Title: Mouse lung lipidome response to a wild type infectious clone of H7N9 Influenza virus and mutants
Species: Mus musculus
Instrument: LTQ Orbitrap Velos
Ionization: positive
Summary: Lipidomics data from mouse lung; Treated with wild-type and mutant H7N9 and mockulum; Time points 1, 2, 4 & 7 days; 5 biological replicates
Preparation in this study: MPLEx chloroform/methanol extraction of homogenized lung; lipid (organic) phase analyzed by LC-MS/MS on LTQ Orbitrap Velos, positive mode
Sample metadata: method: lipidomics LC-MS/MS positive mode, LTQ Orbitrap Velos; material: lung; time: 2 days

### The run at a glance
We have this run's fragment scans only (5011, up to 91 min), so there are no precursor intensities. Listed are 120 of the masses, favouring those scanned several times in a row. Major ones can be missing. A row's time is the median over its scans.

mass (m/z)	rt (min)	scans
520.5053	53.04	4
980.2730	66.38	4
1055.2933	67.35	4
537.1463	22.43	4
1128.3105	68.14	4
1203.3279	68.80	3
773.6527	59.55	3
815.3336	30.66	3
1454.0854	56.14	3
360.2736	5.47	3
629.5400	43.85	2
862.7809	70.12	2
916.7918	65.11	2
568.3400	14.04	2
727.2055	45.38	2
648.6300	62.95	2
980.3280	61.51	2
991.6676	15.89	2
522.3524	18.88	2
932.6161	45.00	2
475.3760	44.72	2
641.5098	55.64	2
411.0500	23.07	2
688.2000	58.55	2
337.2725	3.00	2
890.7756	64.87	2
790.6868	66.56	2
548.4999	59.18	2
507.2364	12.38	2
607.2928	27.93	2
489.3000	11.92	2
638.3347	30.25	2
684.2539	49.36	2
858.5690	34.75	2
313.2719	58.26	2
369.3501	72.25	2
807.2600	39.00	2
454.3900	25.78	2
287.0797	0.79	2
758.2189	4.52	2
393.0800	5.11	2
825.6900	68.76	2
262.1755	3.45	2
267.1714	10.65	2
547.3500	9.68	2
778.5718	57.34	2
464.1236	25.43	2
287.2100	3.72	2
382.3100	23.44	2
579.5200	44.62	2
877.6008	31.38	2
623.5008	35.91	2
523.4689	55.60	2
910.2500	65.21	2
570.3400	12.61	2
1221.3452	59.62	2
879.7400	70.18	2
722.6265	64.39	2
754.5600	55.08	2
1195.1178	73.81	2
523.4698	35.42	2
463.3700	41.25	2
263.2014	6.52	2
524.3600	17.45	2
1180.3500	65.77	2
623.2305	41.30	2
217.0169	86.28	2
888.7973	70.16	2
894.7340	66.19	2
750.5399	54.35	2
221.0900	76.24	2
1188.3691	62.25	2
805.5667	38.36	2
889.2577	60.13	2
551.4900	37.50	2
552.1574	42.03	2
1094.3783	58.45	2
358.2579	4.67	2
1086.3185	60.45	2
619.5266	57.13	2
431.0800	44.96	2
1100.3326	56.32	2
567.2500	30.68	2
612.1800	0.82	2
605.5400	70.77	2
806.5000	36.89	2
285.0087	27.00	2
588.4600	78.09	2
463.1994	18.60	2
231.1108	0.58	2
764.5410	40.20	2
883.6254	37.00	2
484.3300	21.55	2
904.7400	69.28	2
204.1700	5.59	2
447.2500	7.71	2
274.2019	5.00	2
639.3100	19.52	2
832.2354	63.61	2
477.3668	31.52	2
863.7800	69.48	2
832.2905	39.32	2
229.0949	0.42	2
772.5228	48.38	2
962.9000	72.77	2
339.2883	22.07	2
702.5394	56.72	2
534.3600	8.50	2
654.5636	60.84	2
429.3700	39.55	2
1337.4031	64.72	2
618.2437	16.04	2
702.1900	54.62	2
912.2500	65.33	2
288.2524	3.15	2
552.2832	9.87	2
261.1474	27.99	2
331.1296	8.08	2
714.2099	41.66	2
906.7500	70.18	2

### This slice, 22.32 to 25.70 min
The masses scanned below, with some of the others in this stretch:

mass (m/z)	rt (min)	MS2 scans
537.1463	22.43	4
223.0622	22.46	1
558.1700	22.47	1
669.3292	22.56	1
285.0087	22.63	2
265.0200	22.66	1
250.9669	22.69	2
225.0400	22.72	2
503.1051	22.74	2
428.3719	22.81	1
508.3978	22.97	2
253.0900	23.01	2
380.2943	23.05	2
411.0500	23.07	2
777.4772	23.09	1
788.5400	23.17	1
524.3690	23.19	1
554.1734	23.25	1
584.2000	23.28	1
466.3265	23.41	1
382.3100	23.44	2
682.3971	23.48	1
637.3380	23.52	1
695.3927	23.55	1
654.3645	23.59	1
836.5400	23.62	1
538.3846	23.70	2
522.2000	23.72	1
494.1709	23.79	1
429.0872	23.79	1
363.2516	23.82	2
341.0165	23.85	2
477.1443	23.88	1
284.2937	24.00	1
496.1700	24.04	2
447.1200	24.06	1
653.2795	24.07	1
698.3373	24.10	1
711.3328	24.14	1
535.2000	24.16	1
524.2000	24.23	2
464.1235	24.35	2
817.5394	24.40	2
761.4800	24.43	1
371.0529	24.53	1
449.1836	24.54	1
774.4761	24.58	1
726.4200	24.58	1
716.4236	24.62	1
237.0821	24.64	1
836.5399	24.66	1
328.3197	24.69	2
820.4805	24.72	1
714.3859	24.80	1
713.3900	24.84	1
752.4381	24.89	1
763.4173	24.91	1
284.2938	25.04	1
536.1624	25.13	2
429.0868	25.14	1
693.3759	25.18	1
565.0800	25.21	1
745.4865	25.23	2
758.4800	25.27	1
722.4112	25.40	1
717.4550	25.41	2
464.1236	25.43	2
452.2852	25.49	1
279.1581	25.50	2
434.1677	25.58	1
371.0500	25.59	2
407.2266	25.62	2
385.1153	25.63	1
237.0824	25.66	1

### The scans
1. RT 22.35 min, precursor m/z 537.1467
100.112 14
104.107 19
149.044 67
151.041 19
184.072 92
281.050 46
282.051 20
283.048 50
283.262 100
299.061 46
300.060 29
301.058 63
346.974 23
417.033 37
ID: Small ions: 104.107 C5H14NO+, 100.112 C6H14N+. Possible markers: 104.107 (choline). Formula: undetermined. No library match.

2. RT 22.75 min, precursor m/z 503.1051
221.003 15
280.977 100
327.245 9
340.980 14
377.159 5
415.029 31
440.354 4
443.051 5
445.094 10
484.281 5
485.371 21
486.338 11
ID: Likely siloxane background ion. This scan alone may not settle the call. (p = 0.93)

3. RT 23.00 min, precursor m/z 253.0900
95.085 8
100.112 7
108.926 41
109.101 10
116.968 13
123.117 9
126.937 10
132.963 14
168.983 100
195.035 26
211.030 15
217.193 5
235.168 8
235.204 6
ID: Small ions: 123.117 C9H15+, 109.101 C8H13+, 95.085 C7H11+. Formula: undetermined. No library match.

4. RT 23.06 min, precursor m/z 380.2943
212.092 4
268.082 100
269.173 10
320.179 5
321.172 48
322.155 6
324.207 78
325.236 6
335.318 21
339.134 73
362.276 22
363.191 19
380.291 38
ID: Composition C26H38NO+; not identified further. This scan alone may not settle the call. Some main peaks are unassigned, so the spectrum may be mixed.

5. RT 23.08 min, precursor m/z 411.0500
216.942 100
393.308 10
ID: Tentative formulas, best first: C15H19BrF3N2O3+, score 0.87. The first would be C15H18BrF3N2O3 as [M+H]+. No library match.

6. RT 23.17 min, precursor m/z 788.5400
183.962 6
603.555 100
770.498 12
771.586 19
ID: Tentative composition C42H79NO10P+. (p = 0.85).
Annotated peaks:
  603.555 C36H75O6+

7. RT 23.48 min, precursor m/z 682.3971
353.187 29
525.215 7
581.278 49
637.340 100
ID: Mass differences fit C2H7N to 637.340. Formula: undetermined. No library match.

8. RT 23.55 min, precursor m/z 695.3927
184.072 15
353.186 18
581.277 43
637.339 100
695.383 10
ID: Tentative formulas, best first: C32H59N2O14+, score 0.25. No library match.

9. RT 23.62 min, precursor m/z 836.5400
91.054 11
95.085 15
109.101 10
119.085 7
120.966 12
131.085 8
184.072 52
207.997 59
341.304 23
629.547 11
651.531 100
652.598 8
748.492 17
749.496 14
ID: Tentatively the lipid PS 40:6 (C46H78NO10P, [M+H]+). (p = 0.68).
Annotated peaks:
  748.492 C42H71NO8P+ loss of C4H8O2
  652.598 C44H78NO2+
  629.547 C41H73O4+
  341.304 C21H41O3+
  184.072 C5H15NO4P+
  131.085 C10H11+
  119.085 C9H11+
  109.101 C8H13+
  95.085 C7H11+
  91.054 C7H7+

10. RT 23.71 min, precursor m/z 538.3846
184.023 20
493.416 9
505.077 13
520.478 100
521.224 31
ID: Tentative composition C27H57NO7P+. Some main peaks are unassigned, so the spectrum may be mixed.

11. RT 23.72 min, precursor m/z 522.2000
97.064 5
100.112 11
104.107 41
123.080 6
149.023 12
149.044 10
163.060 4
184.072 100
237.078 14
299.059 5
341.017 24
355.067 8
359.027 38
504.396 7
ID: Small ions: 123.080 C8H11O+, 104.107 C5H14NO+, 100.112 C6H14N+. Possible markers: 104.107 (choline). Formula: undetermined. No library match.

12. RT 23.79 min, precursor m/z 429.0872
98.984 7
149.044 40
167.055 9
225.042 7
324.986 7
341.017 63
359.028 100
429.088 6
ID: Likely siloxane background ion. (p = 0.95)

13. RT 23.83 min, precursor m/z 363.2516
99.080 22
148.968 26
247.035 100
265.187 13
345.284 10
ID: Composition C22H35O4+; not identified further. This scan alone may not settle the call. Some main peaks are unassigned, so the spectrum may be mixed.

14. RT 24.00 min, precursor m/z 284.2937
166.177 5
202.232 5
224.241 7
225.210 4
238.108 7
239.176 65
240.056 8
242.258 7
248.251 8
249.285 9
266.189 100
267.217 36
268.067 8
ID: Tentative composition C18H38NO+. Some main peaks are unassigned, so the spectrum may be mixed.

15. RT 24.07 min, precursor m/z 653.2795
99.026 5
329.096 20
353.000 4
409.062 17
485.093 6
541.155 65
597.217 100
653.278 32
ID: Mass differences fit C4H8 to 597.217. Tentative formulas, best first: C29H49O14S+, score 0.20; C36H42N2NaO8+, score 0.12. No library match.

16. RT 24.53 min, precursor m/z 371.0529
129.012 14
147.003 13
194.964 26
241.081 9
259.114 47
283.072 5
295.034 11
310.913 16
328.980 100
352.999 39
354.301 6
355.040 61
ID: Likely metal adduct ion. This scan alone may not settle the call. (p = 0.76)

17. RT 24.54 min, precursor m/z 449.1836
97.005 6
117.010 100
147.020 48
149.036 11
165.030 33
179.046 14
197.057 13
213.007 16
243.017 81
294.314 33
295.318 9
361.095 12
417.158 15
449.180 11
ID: Tentative composition C20H35O7P2+. (p = 0.58).
Annotated peaks:
  449.180 precursor
  417.158 C19H31O6P2+ loss of CH4O
  361.095 C15H23O6P2+ loss of C5H12O
  243.017 C6H13O6P2+
  213.007 C5H11O5P2+
  179.046 C6H12O4P+
  165.030 C5H10O4P+
  149.036 C5H10O3P+
  147.020 C5H8O3P+
  97.005 CH6O3P+

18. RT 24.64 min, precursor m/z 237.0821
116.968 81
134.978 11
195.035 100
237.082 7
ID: Likely inorganic or metal-containing ion. (p = 0.93)

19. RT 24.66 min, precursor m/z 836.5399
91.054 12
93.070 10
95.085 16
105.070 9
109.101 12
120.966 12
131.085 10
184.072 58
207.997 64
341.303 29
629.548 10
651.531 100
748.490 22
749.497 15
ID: Tentatively the lipid PS 40:6 (C46H78NO10P, [M+H]+). (p = 0.67).
Annotated peaks:
  748.490 C42H71NO8P+ loss of C4H8O2
  629.548 C41H73O4+
  341.303 C21H41O3+
  184.072 C5H15NO4P+
  131.085 C10H11+
  109.101 C8H13+
  105.070 C8H9+
  95.085 C7H11+
  93.070 C7H9+
  91.054 C7H7+

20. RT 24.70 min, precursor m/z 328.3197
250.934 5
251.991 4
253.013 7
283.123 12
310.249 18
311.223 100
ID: Composition C20H42NO2+; not identified further. Some main peaks are unassigned, so the spectrum may be mixed.

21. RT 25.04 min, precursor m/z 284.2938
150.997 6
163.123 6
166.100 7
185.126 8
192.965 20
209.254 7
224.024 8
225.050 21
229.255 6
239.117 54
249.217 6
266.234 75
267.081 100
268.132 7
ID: Tentative composition C18H38NO+. Some main peaks are unassigned, so the spectrum may be mixed.

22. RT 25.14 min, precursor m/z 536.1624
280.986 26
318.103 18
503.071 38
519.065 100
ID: Likely siloxane background ion. This scan alone may not settle the call. (p = 0.93)

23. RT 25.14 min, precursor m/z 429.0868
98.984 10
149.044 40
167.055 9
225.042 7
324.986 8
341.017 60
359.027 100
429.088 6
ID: Likely siloxane background ion. (p = 0.95)

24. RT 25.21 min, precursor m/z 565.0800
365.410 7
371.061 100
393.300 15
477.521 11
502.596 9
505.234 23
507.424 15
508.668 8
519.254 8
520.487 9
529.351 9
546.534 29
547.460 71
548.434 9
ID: [M+H]+ of C16H26N2O16P2; a weak lead is dTDP-D-glucose, Cc1cn(C2CC(O)C(COP(=O)(O)OP(=O)(O)OC3OC(CO)C(O)C(O)C3O)O2)c(=O)[nH]c1=O or something close to it.

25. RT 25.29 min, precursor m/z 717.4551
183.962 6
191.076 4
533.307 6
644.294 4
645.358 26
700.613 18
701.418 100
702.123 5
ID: Tentative composition C42H61N4O6+. This scan alone may not settle the call. Some main peaks are unassigned, so the spectrum may be mixed.

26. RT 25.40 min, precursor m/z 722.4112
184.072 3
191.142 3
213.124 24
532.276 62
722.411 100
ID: Ion C42H57N3NaO6+, likely [M+Na]+ of C42H57N3O6; structure open. (p = 0.89).
Annotated peaks:
  722.411 precursor
  532.276 C29H39N3NaO5+
  213.124 C13H18NaO+
  191.142 C13H19O+

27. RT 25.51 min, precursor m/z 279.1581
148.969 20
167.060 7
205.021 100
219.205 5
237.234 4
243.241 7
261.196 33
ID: Composition C16H23O4+; not identified further. This scan alone may not settle the call. Some main peaks are unassigned, so the spectrum may be mixed.

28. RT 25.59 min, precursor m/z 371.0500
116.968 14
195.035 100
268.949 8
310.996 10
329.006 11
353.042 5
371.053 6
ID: Tentative formulas, best first: C15H16FN2O4S2+, score 0.36. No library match.

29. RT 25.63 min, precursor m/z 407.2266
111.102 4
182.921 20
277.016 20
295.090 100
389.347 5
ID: Composition C20H39O4S2+; not identified further. This scan alone may not settle the call. Some main peaks are unassigned, so the spectrum may be mixed.

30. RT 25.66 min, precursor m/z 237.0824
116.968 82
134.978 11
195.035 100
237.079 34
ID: Likely inorganic or metal-containing ion. (p = 0.93)

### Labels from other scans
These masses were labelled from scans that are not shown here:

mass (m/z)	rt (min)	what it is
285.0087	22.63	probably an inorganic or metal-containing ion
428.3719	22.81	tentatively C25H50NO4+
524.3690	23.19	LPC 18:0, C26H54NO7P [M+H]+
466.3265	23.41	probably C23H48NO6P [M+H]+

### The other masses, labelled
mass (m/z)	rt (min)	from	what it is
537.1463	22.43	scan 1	unassigned
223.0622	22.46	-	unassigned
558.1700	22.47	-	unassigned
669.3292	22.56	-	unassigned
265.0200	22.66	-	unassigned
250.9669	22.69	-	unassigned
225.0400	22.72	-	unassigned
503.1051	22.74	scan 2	probably a siloxane background ion
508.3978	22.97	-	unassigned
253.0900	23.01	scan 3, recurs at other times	unassigned (perhaps background, or a peak's tail)
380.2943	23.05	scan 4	probably C26H38NO+ (the spectrum may be mixed)
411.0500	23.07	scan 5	unassigned
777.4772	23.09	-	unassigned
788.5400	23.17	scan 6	tentatively C42H79NO10P+
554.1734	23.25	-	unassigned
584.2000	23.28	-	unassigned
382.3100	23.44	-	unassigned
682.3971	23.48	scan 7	unassigned
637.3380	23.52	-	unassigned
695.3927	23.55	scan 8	unassigned
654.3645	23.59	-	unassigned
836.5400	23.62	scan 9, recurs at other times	tentatively PS 40:6, C46H78NO10P [M+H]+ (perhaps background, or a peak's tail)
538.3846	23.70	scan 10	tentatively C27H57NO7P+ (the spectrum may be mixed)
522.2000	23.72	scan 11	unassigned
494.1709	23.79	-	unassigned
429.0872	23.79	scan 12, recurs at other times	probably a siloxane background ion (perhaps background, or a peak's tail)
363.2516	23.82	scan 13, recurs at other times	probably C22H35O4+ (the spectrum may be mixed) (perhaps background, or a peak's tail)
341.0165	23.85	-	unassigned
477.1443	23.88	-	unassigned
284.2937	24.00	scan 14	tentatively C18H38NO+ (the spectrum may be mixed)
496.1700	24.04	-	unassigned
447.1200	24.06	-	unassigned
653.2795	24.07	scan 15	unassigned
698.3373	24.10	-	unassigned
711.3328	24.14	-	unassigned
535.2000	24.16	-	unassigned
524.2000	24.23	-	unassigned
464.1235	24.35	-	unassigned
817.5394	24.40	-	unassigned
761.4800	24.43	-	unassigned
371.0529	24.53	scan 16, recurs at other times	probably a metal adduct ion (perhaps background, or a peak's tail)
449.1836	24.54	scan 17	tentatively C20H35O7P2+
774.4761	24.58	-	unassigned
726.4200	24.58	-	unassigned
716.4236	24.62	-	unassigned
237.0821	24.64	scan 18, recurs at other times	probably an inorganic or metal-containing ion (perhaps background, or a peak's tail)
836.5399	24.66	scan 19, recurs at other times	tentatively PS 40:6, C46H78NO10P [M+H]+ (perhaps background, or a peak's tail)
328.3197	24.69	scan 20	probably C20H42NO2+ (the spectrum may be mixed)
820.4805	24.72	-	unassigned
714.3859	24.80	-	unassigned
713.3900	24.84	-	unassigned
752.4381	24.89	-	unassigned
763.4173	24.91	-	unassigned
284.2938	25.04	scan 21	tentatively C18H38NO+ (the spectrum may be mixed)
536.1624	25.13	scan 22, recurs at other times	probably a siloxane background ion (perhaps background, or a peak's tail)
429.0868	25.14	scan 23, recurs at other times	probably a siloxane background ion (perhaps background, or a peak's tail)
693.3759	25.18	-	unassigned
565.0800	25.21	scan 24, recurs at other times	tentatively dTDP-D-glucose or an isomer, C16H26N2O16P2 [M+H]+ (perhaps background, or a peak's tail)
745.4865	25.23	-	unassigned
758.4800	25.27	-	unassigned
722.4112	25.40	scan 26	probably C42H57N3O6 [M+Na]+
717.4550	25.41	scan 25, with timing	probably [M+NH4]+ of the molecule that gives 722.4112 (C42H57N3O6)
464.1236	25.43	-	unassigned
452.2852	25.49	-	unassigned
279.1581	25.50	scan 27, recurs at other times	probably C16H23O4+ (the spectrum may be mixed) (perhaps background, or a peak's tail)
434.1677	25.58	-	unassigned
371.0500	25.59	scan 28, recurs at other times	unassigned (perhaps background, or a peak's tail)
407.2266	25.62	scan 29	probably C20H39O4S2+ (the spectrum may be mixed)
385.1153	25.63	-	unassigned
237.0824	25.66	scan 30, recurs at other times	probably an inorganic or metal-containing ion (perhaps background, or a peak's tail)

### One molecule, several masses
- At 25.40 min, 2 masses probably come from one molecule, C42H57N3O6: 722.4112 [M+Na]+ and 717.4550 [M+NH4]+.